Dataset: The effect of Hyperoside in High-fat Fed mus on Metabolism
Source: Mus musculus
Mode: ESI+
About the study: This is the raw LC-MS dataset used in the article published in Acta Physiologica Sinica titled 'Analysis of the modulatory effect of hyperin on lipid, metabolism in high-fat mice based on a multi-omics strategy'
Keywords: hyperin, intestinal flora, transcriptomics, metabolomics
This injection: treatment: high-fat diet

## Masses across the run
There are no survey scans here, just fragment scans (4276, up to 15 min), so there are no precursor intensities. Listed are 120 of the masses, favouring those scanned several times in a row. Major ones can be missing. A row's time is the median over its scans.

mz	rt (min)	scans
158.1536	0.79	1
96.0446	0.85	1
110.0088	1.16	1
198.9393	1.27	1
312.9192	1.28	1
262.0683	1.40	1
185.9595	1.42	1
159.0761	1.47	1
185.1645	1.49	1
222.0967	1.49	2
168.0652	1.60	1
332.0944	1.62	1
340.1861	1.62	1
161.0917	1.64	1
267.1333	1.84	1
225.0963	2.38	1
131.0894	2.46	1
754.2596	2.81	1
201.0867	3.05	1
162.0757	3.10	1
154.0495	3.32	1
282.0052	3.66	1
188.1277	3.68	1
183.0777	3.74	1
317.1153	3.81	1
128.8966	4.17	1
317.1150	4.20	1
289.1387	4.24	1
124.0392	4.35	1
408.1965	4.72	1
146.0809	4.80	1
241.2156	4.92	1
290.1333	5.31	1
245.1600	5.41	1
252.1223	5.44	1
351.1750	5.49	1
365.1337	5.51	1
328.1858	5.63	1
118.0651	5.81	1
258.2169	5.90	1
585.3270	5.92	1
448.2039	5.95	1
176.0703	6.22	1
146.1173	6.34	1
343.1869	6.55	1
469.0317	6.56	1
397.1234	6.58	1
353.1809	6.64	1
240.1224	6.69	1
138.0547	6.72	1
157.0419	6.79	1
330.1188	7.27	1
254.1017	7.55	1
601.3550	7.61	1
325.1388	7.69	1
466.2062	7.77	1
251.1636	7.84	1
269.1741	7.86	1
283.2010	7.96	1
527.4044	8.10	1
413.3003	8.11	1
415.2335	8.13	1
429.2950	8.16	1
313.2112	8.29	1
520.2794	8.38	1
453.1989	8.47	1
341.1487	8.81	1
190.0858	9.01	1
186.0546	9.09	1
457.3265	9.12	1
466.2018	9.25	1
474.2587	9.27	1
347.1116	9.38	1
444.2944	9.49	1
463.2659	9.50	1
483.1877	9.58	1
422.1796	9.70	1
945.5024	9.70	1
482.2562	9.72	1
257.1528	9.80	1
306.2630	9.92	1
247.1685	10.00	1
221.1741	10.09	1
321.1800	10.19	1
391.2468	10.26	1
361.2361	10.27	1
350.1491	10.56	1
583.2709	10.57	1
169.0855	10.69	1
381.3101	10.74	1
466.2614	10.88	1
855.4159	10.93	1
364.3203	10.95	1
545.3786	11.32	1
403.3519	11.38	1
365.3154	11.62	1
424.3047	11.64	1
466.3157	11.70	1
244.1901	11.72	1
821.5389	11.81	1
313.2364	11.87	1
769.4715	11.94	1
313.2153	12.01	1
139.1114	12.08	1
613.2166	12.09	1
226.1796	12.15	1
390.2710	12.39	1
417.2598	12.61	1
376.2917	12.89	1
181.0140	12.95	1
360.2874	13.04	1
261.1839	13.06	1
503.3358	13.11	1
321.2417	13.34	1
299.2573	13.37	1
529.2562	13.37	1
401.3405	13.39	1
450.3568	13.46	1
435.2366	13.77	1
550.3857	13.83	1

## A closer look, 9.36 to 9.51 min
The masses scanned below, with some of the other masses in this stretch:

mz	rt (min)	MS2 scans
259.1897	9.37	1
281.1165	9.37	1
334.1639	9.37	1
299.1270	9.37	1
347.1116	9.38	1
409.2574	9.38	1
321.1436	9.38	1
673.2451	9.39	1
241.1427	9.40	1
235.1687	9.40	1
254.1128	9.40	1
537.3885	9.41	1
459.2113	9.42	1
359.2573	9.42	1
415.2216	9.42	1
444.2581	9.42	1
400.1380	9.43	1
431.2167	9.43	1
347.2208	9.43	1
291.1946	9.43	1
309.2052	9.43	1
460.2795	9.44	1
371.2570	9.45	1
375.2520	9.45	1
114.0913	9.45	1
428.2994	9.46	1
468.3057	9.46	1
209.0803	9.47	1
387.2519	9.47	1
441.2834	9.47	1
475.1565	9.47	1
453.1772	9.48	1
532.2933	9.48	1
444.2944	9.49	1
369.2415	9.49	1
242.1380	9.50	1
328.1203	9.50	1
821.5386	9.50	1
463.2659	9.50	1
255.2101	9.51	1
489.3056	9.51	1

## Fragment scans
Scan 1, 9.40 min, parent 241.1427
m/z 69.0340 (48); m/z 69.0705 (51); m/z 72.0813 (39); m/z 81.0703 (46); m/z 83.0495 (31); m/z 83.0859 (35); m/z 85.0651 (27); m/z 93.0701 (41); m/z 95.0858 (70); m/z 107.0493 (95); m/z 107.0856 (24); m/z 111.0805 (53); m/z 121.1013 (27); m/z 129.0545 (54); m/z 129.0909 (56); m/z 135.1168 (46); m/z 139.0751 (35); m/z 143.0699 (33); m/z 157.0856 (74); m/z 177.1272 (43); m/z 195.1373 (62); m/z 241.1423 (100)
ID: Ion C13H21O4+, likely [M+H]+ of C13H20O4; structure open.
Annotated peaks: m/z 241.1423 precursor | m/z 195.1373 C12H19O2+ (loss of CH2O2) | m/z 177.1272 C12H17O+ (loss of CH2O2 + H2O) | m/z 157.0856 C8H13O3+ (loss of C5H8O) | m/z 143.0699 C7H11O3+ (loss of C6H10O) | m/z 139.0751 C8H11O2+ (loss of C5H10O2) | m/z 135.1168 C10H15+ (loss of C3H6O4) | m/z 129.0909 C7H13O2+ (loss of C6H8O2) | m/z 129.0545 C6H9O3+ (loss of C7H12O) | m/z 121.1013 C9H13+ (loss of C4H8O4) | m/z 111.0805 C7H11O+ (loss of C6H10O3) | m/z 107.0856 C8H11+ (loss of C5H10O4) | m/z 107.0493 C7H7O+ (loss of C6H14O3) | m/z 95.0858 C7H11+ (loss of C6H10O4) | m/z 93.0701 C7H9+ (loss of C6H12O4) | m/z 85.0651 C5H9O+ (loss of C8H12O3) | m/z 83.0859 C6H11+ (loss of C7H10O4) | m/z 83.0495 C5H7O+ (loss of C8H14O3) | m/z 81.0703 C6H9+ (loss of C7H12O4) | m/z 69.0705 C5H9+ (loss of C8H12O4) | m/z 69.0340 C4H5O+ (loss of C9H16O3)

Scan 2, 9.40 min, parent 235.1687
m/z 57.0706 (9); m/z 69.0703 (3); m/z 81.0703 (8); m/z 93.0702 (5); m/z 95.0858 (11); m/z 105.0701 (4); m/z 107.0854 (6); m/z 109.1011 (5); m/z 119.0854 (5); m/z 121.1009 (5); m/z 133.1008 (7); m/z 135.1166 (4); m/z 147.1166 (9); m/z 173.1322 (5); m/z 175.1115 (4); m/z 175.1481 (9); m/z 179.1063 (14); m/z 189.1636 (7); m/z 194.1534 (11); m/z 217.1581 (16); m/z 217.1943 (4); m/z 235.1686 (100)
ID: Composition C15H23O2+; not identified further.
Annotated peaks: m/z 235.1686 precursor | m/z 217.1581 C15H21O+ (loss of H2O) | m/z 189.1636 C14H21+ (loss of CH2O2) | m/z 179.1063 C11H15O2+ (loss of C4H8) | m/z 175.1481 C13H19+ (loss of C2H4O2) | m/z 175.1115 C12H15O+ (loss of C3H8O) | m/z 173.1322 C13H17+ (loss of C2H6O2) | m/z 147.1166 C11H15+ (loss of C4H8O2) | m/z 135.1166 C10H15+ (loss of C5H8O2) | m/z 133.1008 C10H13+ (loss of C5H10O2) | m/z 121.1009 C9H13+ (loss of C6H10O2) | m/z 119.0854 C9H11+ (loss of C6H12O2) | m/z 109.1011 C8H13+ (loss of C7H10O2) | m/z 107.0854 C8H11+ (loss of C7H12O2) | m/z 105.0701 C8H9+ (loss of C7H14O2) | m/z 95.0858 C7H11+ (loss of C8H12O2) | m/z 93.0702 C7H9+ (loss of C8H14O2) | m/z 81.0703 C6H9+ (loss of C9H14O2) | m/z 69.0703 C5H9+ (loss of C10H14O2) | m/z 57.0706 C4H9+ (loss of C11H14O2)

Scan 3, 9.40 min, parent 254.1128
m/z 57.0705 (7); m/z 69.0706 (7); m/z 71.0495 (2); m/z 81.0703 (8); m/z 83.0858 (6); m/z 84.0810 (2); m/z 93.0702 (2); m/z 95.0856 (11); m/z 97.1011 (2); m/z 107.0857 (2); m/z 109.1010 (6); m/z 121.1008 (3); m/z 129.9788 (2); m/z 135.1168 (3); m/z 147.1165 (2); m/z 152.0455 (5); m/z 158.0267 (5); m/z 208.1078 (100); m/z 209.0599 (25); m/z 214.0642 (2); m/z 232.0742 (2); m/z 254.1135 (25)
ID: Ion C11H16N3O4+, likely [M+H]+ of C11H15N3O4; structure open. Class: Carboxylic acids and derivatives.
Annotated peaks: m/z 254.1135 precursor | m/z 208.1078 C10H14N3O2+ (loss of CH2O2) | m/z 152.0455 C6H6N3O2+ (loss of C5H10O2) | m/z 109.1010 C8H13+ (loss of C3H3N3O4) | m/z 95.0856 C7H11+ (loss of C4H5N3O4) | m/z 83.0858 C6H11+ (loss of C5H5N3O4) | m/z 81.0703 C6H9+ (loss of C5H7N3O4) | m/z 69.0706 C5H9+ (loss of C6H7N3O4) | m/z 57.0705 C4H9+ (loss of C7H7N3O4)

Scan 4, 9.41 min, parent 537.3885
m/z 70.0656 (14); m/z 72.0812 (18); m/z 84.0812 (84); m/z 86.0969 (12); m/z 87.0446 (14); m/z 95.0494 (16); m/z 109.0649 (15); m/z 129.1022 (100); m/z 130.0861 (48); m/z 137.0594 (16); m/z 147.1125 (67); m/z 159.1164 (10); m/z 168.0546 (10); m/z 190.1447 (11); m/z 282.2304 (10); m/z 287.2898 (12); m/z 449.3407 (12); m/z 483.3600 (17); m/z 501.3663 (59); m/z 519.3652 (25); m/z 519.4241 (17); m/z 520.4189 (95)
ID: Ion C30H53N2O6+, likely [M+H]+ of C30H52N2O6; structure open. Class: Steroids and steroid derivatives.
Candidates for C30H52N2O6 [M+H]+, with the chance of each: Lys-CA, CC(CCC(=O)NC(CCCCN)C(=O)O)C1CCC2C3C(O)CC4CC(O)CCC4(C)C3CC(O)C12C (0.12) | Lys-bMCA, CC(CCC(=O)NC(CCCCN)C(=O)O)C1CCC2C3C(O)C(O)C4CC(O)CCC4(C)C3CCC12C (in silico) (0.04) | other (0.84)
Annotated peaks: m/z 190.1447 C9H20NO3+ | m/z 159.1164 C12H15+ | m/z 147.1125 C6H15N2O2+ | m/z 137.0594 C8H9O2+ | m/z 130.0861 C6H12NO2+ | m/z 129.1022 C6H13N2O+ | m/z 109.0649 C7H9O+ | m/z 95.0494 C6H7O+ | m/z 87.0446 C4H7O2+ | m/z 86.0969 C5H12N+ | m/z 84.0812 C5H10N+ | m/z 72.0812 C4H10N+ | m/z 70.0656 C4H8N+

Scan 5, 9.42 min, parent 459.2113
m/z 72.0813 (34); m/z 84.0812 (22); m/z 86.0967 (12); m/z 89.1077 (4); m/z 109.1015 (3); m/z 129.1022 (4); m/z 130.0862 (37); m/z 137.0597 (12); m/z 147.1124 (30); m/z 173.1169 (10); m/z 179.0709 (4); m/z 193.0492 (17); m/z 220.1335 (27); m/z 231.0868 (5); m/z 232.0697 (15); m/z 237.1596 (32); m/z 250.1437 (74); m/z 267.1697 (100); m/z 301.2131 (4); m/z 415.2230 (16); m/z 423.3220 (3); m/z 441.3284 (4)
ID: Losses from the precursor: CO2 to 415.2230. Candidate ion formulas, none certain: C24H31N2O7+ 0.52. The first would be C24H30N2O7 as [M+H]+. If C24H31N2O7+: assigned product ions: 415.2230 C23H31N2O5+, 267.1697 C14H23N2O3+, 250.1437 C14H20NO3+, 237.1596 C13H21N2O2+, 231.0868 C10H15O6+, 220.1335 C13H18NO2+, 193.0492 C10H9O4+, 173.1169 C9H17O3+, 147.1124 C6H15N2O2+, 137.0597 C8H9O2+, 130.0862 C6H12NO2+, 129.1022 C6H13N2O+, 89.1077 C4H13N2+, 86.0967 C5H12N+, 84.0812 C5H10N+, 72.0813 C4H10N+.

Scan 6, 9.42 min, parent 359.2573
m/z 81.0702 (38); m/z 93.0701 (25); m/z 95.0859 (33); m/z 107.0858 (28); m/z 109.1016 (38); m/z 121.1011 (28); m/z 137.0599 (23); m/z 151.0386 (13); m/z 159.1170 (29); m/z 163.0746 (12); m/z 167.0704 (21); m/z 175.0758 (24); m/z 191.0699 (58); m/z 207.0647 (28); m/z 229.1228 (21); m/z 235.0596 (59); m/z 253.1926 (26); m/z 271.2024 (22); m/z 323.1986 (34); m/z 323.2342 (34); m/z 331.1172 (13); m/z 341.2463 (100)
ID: Composition C23H35O3+; not identified further.
Annotated peaks: m/z 229.1228 C15H17O2+ (loss of C8H18O) | m/z 191.0699 C11H11O3+ (loss of C12H24) | m/z 175.0758 C11H11O2+ (loss of C12H24O) | m/z 167.0704 C9H11O3+ (loss of C14H24) | m/z 163.0746 C10H11O2+ (loss of C13H24O) | m/z 159.1170 C12H15+ | m/z 151.0386 C8H7O3+ | m/z 137.0599 C8H9O2+ | m/z 121.1011 C9H13+ | m/z 109.1016 C8H13+ | m/z 107.0858 C8H11+ | m/z 95.0859 C7H11+ | m/z 93.0701 C7H9+ | m/z 81.0702 C6H9+

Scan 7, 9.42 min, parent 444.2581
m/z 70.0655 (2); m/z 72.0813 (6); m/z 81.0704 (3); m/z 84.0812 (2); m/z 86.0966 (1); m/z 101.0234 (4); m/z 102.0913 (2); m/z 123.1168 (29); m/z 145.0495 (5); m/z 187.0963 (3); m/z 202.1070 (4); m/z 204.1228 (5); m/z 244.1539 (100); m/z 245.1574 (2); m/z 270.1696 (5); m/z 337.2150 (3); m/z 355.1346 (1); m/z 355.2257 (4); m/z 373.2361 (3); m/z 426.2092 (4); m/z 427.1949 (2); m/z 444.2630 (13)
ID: Ion C22H38NO8+, likely [M+H]+ of C22H37NO8; structure open. Class: Fatty Acyls.
Annotated peaks: m/z 444.2630 precursor | m/z 270.1696 C14H24NO4+ (loss of C8H14O4) | m/z 244.1539 C12H22NO4+ | m/z 204.1228 C9H18NO4+ | m/z 202.1070 C9H16NO4+ | m/z 145.0495 C6H9O4+ | m/z 123.1168 C9H15+ | m/z 72.0813 C4H10N+

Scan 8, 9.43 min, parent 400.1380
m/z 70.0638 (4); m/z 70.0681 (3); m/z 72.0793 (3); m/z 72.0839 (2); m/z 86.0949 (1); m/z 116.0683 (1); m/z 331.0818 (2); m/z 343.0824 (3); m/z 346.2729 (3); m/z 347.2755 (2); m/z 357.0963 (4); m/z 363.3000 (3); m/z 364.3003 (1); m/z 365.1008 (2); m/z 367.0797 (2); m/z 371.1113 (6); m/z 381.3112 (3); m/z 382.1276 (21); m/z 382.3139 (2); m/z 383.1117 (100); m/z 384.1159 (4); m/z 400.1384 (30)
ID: Ion formula probably C21H22NO7+.
Annotated peaks: m/z 400.1384 precursor | m/z 383.1117 C21H19O7+ (loss of NH3) | m/z 382.1276 C21H20NO6+ (loss of H2O) | m/z 357.0963 C19H17O7+ (loss of C2H5N)

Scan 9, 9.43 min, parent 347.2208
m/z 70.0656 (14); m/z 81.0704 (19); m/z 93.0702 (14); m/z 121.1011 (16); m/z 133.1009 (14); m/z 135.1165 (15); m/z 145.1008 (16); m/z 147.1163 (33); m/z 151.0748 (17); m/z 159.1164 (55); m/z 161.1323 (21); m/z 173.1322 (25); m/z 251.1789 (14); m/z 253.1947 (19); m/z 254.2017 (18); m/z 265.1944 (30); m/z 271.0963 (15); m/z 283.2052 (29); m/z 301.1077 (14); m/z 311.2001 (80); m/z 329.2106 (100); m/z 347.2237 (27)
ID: Losses from the precursor: H2O to 329.2106, 2 H2O to 311.2001, CH2O2 + H2O to 283.2052. By mass alone: 173.1322 C13H17+, 161.1323 C12H17+, 159.1164 C12H15+, 147.1163 C11H15+, 145.1008 C11H13+, 135.1165 C10H15+, 133.1009 C10H13+, 121.1011 C9H13+, 93.0702 C7H9+, 70.0656 C4H8N+.

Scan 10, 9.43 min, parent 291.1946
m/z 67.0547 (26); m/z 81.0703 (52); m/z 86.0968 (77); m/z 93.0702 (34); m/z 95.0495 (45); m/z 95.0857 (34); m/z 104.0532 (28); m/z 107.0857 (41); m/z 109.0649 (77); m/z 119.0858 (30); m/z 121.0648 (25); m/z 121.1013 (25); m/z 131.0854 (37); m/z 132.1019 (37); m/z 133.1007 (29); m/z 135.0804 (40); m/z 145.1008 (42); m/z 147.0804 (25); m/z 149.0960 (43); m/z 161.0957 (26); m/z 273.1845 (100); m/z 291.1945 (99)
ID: Losses from the precursor: H2O to 273.1845. By mass alone: 161.0957 C11H13O+, 149.0960 C10H13O+, 145.1008 C11H13+, 135.0804 C9H11O+, 133.1007 C10H13+, 131.0854 C10H11+, 121.1013 C9H13+, 121.0648 C8H9O+, 119.0858 C9H11+, 109.0649 C7H9O+, 107.0857 C8H11+, 95.0857 C7H11+, 95.0495 C6H7O+, 93.0702 C7H9+, 86.0968 C5H12N+, 81.0703 C6H9+.

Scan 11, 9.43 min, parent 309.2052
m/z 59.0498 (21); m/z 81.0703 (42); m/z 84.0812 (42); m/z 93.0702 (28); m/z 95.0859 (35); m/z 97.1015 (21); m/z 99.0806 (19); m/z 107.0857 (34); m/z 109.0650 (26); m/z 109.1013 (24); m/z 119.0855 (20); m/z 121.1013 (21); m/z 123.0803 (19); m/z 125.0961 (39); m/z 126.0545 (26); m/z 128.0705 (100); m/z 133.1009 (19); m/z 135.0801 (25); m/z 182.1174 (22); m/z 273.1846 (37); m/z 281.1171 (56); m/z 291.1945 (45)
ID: Losses from the precursor: H2O to 291.1945, 2 H2O to 273.1846. By mass alone: 135.0801 C9H11O+, 133.1009 C10H13+, 125.0961 C8H13O+, 123.0803 C8H11O+, 121.1013 C9H13+, 119.0855 C9H11+, 109.1013 C8H13+, 109.0650 C7H9O+, 107.0857 C8H11+, 99.0806 C6H11O+, 97.1015 C7H13+, 95.0859 C7H11+, 93.0702 C7H9+, 84.0812 C5H10N+, 81.0703 C6H9+.

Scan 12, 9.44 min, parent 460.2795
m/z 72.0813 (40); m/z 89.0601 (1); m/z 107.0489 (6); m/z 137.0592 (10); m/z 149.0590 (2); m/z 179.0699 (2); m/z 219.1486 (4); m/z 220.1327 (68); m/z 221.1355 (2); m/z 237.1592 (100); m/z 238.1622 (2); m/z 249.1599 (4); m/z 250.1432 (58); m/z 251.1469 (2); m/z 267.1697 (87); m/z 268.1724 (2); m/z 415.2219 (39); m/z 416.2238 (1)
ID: Losses from the precursor: C2H7N to 415.2219. Candidate ion formulas, none certain: C25H38N3O5+ 0.81. The first would be C25H37N3O5 as [M+H]+. If C25H38N3O5+: fragments: 415.2219 C23H31N2O5+, 267.1697 C14H23N2O3+, 250.1432 C14H20NO3+, 237.1592 C13H21N2O2+, 220.1327 C13H18NO2+, 137.0592 C8H9O2+, 107.0489 C7H7O+, 72.0813 C4H10N+.

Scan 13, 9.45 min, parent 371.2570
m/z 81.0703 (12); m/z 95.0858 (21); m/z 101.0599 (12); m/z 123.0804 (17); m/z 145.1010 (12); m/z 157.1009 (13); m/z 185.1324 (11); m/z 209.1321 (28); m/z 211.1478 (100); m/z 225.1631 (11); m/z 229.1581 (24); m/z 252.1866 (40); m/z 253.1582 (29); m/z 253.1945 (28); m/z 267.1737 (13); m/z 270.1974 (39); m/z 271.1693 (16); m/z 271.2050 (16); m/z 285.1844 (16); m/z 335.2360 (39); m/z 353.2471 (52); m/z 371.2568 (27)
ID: Composition C24H35O3+; not identified further. Class: Steroids and steroid derivatives.
Annotated peaks: m/z 371.2568 precursor | m/z 353.2471 C24H33O2+ (loss of H2O) | m/z 335.2360 C24H31O+ (loss of 2 H2O) | m/z 285.1844 C19H25O2+ (loss of C5H10O) | m/z 271.2050 C19H27O+ (loss of C5H8O2) | m/z 271.1693 C18H23O2+ (loss of C6H12O) | m/z 270.1974 C19H26O+• | m/z 267.1737 C19H23O+ (loss of C5H12O2) | m/z 253.1945 C19H25+ (loss of C5H10O3) | m/z 253.1582 C18H21O+ (loss of C6H14O2) | m/z 252.1866 C19H24+• | m/z 229.1581 C16H21O+ (loss of C8H14O2) | m/z 225.1631 C17H21+ (loss of C7H14O3) | m/z 211.1478 C16H19+ (loss of C8H16O3) | m/z 209.1321 C16H17+ (loss of C8H18O3) | m/z 185.1324 C14H17+ (loss of C10H18O3) | m/z 157.1009 C12H13+ | m/z 145.1010 C11H13+ | m/z 123.0804 C8H11O+ | m/z 101.0599 C5H9O2+ | m/z 95.0858 C7H11+ | m/z 81.0703 C6H9+

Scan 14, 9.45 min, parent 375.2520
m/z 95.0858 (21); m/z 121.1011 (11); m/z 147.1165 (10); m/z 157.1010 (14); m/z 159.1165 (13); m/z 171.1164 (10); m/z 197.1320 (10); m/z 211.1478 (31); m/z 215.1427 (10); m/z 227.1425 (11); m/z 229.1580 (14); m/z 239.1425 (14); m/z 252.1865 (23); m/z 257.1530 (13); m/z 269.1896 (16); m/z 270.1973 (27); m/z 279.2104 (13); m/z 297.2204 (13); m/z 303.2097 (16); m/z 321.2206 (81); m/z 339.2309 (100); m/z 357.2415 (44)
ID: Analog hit: Nor-3k, 7a-COOH | CC(CC(=O)O)C1CCC2C3C(O)CC4CC(=O)CCC4(C)C3CCC12C | [M+H]+ | delta -2.0157 | -H2. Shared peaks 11, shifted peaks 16. Ion C23H35O4+, neutral C23H34O4. The formula is firmer than the structure.
Annotated peaks: m/z 357.2415 C23H33O3+ (loss of H2O) | m/z 339.2309 C23H31O2+ (loss of 2 H2O) | m/z 321.2206 C23H29O+ (loss of 3 H2O) | m/z 303.2097 C23H27+ | m/z 297.2204 C21H29O+ (loss of C2H6O3) | m/z 279.2104 C21H27+ | m/z 269.1896 C19H25O+ (loss of C4H10O3) | m/z 229.1580 C16H21O+ (loss of C7H14O3) | m/z 227.1425 C16H19O+ (loss of C7H16O3) | m/z 215.1427 C15H19O+ (loss of C8H16O3) | m/z 211.1478 C16H19+ (loss of C7H16O4) | m/z 197.1320 C15H17+ (loss of C8H18O4) | m/z 171.1164 C13H15+ | m/z 159.1165 C12H15+ | m/z 157.1010 C12H13+ | m/z 147.1165 C11H15+ | m/z 121.1011 C9H13+ | m/z 95.0858 C7H11+

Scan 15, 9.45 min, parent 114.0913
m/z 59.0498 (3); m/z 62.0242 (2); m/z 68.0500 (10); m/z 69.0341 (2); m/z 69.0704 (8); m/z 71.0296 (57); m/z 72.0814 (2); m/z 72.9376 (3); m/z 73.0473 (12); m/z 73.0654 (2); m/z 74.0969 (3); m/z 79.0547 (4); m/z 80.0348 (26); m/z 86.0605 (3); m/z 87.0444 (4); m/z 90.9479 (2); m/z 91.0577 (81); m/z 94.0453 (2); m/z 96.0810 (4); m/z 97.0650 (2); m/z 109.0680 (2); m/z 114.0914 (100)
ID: Ion C6H12NO+, likely [M+H]+ of C6H11NO; structure open. Much of the strong signal is not assigned to this ion.

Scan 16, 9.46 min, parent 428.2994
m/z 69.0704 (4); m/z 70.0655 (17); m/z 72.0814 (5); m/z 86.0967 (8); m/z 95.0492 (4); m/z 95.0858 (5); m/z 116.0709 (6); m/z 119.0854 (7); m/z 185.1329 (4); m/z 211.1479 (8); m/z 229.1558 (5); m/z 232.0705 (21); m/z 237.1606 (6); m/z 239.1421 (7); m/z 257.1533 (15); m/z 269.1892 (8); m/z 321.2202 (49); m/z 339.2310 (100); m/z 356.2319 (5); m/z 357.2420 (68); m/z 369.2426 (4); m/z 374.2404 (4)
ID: Ion C23H42NO6+, likely [M+NH4]+ of C23H38O6; structure open. Class: Steroids and steroid derivatives.
Annotated peaks: m/z 357.2420 C23H33O3+ | m/z 339.2310 C23H31O2+ | m/z 211.1479 C16H19+ | m/z 185.1329 C14H17+ | m/z 119.0854 C9H11+ | m/z 95.0858 C7H11+ | m/z 95.0492 C6H7O+ | m/z 69.0704 C5H9+

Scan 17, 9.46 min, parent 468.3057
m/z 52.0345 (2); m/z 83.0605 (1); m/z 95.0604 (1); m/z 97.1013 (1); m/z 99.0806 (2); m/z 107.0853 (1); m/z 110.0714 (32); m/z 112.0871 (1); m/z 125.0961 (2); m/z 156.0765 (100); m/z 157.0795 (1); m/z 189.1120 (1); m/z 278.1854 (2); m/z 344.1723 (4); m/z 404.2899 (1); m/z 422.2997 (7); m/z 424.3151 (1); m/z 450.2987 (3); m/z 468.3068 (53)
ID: Ion C24H42N3O6+, likely [M+H]+ of C24H41N3O6; structure open. Class: Carboxylic acids and derivatives.
Annotated peaks: m/z 468.3068 precursor | m/z 156.0765 C6H10N3O2+ | m/z 110.0714 C5H8N3+

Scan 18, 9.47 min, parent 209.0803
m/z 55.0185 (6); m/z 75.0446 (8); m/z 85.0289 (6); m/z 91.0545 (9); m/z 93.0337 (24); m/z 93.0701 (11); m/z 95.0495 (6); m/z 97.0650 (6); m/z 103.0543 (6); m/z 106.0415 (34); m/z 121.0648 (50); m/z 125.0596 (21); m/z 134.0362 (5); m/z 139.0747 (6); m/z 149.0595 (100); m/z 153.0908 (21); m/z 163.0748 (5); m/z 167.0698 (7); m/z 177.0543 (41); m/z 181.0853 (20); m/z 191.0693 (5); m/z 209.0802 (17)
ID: Composition C11H13O4+; not identified further.
Annotated peaks: m/z 209.0802 precursor | m/z 191.0693 C11H11O3+ (loss of H2O) | m/z 181.0853 C10H13O3+ (loss of CO) | m/z 177.0543 C10H9O3+ (loss of CH4O) | m/z 167.0698 C9H11O3+ (loss of C2H2O) | m/z 163.0748 C10H11O2+ (loss of CH2O2) | m/z 153.0908 C9H13O2+ (loss of C2O2) | m/z 149.0595 C9H9O2+ (loss of C2H4O2) | m/z 139.0747 C8H11O2+ (loss of C3H2O2) | m/z 125.0596 C7H9O2+ (loss of C4H4O2) | m/z 121.0648 C8H9O+ (loss of C3H4O3) | m/z 106.0415 C7H6O+• | m/z 103.0543 C8H7+ (loss of C3H6O4) | m/z 97.0650 C6H9O+ (loss of C5H4O3) | m/z 95.0495 C6H7O+ (loss of C5H6O3) | m/z 93.0701 C7H9+ (loss of C4H4O4) | m/z 93.0337 C6H5O+ (loss of C5H8O3) | m/z 91.0545 C7H7+ (loss of C4H6O4) | m/z 85.0289 C4H5O2+ (loss of C7H8O2) | m/z 75.0446 C3H7O2+ (loss of C8H6O2) | m/z 55.0185 C3H3O+ (loss of C8H10O3)

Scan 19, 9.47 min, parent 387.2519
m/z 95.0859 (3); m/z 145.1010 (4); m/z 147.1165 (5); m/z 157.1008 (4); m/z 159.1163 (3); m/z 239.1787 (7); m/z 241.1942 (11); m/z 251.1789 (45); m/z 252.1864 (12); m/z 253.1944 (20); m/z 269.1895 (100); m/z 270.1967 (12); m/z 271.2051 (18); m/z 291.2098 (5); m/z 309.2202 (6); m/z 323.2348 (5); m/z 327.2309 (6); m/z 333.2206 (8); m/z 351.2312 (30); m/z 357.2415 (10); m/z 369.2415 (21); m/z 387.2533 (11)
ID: Composition C24H35O4+; not identified further. Class: Steroids and steroid derivatives.
Annotated peaks: m/z 387.2533 precursor | m/z 369.2415 C24H33O3+ (loss of H2O) | m/z 357.2415 C23H33O3+ (loss of CH2O) | m/z 351.2312 C24H31O2+ (loss of 2 H2O) | m/z 333.2206 C24H29O+ (loss of 3 H2O) | m/z 327.2309 C22H31O2+ (loss of C2H4O2) | m/z 291.2098 C22H27+ | m/z 271.2051 C19H27O+ (loss of C5H8O3) | m/z 269.1895 C19H25O+ (loss of C5H10O3) | m/z 253.1944 C19H25+ (loss of C5H10O4) | m/z 252.1864 C19H24+• | m/z 251.1789 C19H23+ (loss of C5H12O4) | m/z 241.1942 C18H25+ (loss of C6H10O4) | m/z 239.1787 C18H23+ (loss of C6H12O4) | m/z 147.1165 C11H15+

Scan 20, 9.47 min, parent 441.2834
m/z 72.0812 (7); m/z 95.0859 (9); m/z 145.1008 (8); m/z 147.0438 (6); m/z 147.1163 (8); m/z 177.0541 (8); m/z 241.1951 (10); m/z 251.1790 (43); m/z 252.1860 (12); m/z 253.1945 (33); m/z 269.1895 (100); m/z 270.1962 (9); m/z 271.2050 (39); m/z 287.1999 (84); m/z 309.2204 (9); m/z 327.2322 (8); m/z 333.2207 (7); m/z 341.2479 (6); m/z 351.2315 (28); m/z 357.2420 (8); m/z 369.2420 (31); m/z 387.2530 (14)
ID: Losses from the precursor: 3 H2O to 387.2530. By mass alone: 147.1163 C11H15+, 145.1008 C11H13+, 95.0859 C7H11+, 72.0812 C4H10N+.

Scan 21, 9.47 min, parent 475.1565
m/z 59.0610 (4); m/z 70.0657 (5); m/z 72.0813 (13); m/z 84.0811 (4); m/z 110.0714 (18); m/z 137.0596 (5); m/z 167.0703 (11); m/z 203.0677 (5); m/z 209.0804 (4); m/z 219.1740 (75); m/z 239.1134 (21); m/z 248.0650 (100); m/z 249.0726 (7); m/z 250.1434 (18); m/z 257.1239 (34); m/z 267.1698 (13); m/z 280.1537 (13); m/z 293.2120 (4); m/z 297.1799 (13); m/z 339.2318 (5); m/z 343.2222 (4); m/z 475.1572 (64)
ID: Ion formula probably C22H28NaO10+.
Annotated peaks: m/z 475.1572 precursor | m/z 257.1239 C9H21O8+ | m/z 249.0726 C11H14NaO5+ | m/z 248.0650 C11H13NaO5+• | m/z 239.1134 C9H19O7+ | m/z 219.1740 C15H23O+ | m/z 209.0804 C11H13O4+ | m/z 203.0677 C10H12NaO3+ | m/z 167.0703 C9H11O3+ | m/z 137.0596 C8H9O2+

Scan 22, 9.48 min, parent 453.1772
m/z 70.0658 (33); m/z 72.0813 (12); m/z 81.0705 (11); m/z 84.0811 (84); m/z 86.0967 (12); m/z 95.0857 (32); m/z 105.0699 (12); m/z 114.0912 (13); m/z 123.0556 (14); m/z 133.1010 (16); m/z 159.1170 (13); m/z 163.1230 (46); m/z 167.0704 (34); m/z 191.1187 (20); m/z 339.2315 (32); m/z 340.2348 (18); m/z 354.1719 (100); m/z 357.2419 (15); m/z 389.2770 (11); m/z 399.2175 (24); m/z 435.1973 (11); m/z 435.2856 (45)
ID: Ion C23H30KN2O5+, likely [M+K]+ of C23H30N2O5; structure open. This ion alone may not settle the call.
Annotated peaks: m/z 167.0704 C9H11O3+ | m/z 163.1230 C10H15N2+ | m/z 159.1170 C12H15+ | m/z 133.1010 C10H13+ | m/z 123.0556 C6H7N2O+ | m/z 114.0912 C6H12NO+ | m/z 105.0699 C8H9+ | m/z 95.0857 C7H11+ | m/z 86.0967 C5H12N+ | m/z 84.0811 C5H10N+ | m/z 81.0705 C6H9+ | m/z 72.0813 C4H10N+ | m/z 70.0658 C4H8N+

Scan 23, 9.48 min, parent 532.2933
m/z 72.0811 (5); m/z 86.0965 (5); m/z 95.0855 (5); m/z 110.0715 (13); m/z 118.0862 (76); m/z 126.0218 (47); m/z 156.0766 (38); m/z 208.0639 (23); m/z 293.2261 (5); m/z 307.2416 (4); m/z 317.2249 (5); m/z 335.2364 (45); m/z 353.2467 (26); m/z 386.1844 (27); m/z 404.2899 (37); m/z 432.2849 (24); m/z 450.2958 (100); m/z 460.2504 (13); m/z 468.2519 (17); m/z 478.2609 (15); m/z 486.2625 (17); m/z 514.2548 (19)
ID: Ion formula probably C26H46NO8S+.
Annotated peaks: m/z 478.2609 C26H40NO5S+ (loss of 3 H2O) | m/z 460.2504 C26H38NO4S+ | m/z 386.1844 C15H32NO8S+ (loss of C11H14) | m/z 353.2467 C24H33O2+ | m/z 335.2364 C24H31O+ | m/z 307.2416 C23H31+ | m/z 208.0639 C7H14NO4S+ | m/z 126.0218 C2H8NO3S+ | m/z 118.0862 C5H12NO2+ | m/z 95.0855 C7H11+ | m/z 86.0965 C5H12N+ | m/z 72.0811 C4H10N+

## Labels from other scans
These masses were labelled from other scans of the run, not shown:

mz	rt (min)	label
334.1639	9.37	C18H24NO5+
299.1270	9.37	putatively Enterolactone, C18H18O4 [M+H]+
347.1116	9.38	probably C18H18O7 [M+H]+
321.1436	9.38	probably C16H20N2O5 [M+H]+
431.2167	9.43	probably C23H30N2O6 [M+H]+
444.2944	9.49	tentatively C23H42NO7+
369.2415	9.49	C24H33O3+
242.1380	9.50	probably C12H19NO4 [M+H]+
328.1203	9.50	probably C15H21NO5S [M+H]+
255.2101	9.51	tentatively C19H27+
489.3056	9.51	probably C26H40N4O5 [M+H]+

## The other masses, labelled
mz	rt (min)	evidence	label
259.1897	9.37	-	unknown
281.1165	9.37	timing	probably [M+H-H2O]+ of the molecule that gives 299.1270 (putatively Enterolactone)
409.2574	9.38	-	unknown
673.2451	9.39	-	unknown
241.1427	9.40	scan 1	probably C13H20O4 [M+H]+
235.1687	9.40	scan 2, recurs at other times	C15H23O2+ (perhaps background, or a peak's tail)
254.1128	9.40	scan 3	probably C11H15N3O4 [M+H]+
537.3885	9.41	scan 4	probably C30H52N2O6 [M+H]+
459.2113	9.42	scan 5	unknown
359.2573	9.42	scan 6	C23H35O3+
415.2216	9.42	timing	probably [M+H]+ of the molecule that gives 453.1772 (C23H30N2O5)
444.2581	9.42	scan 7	probably C22H37NO8 [M+H]+
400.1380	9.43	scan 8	tentatively C21H22NO7+
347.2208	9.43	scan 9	unknown
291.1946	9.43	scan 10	unknown
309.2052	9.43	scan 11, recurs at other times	unknown (perhaps background, or a peak's tail)
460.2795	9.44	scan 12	unknown
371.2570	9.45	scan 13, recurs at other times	C24H35O3+ (perhaps background, or a peak's tail)
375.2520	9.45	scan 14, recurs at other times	probably C23H34O4 [M+H]+ (perhaps background, or a peak's tail)
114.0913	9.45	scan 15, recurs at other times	probably C6H11NO [M+H]+ (the spectrum may be mixed) (perhaps background, or a peak's tail)
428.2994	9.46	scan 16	probably C23H38O6 [M+NH4]+
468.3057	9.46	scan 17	probably C24H41N3O6 [M+H]+
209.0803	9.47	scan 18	C11H13O4+
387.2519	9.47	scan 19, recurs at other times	C24H35O4+ (perhaps background, or a peak's tail)
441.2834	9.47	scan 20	unknown
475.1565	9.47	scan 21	tentatively C22H28NaO10+
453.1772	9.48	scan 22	probably C23H30N2O5 [M+K]+
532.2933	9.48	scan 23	tentatively C26H46NO8S+
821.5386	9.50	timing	probably [2M+H]+ of the molecule that gives 428.2994 (C23H38O6)
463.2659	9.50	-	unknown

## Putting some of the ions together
- At 9.37 min, 2 masses probably come from one molecule, putatively Enterolactone (C18H18O4): 299.1270 [M+H]+ and 281.1165 [M+H-H2O]+.
- At 9.46 min, 2 masses probably come from one molecule, C23H38O6: 428.2994 [M+NH4]+ and 821.5386 [2M+H]+.
- At 9.48 min, 2 masses probably come from one molecule, C23H30N2O5: 453.1772 [M+K]+ and 415.2216 [M+H]+.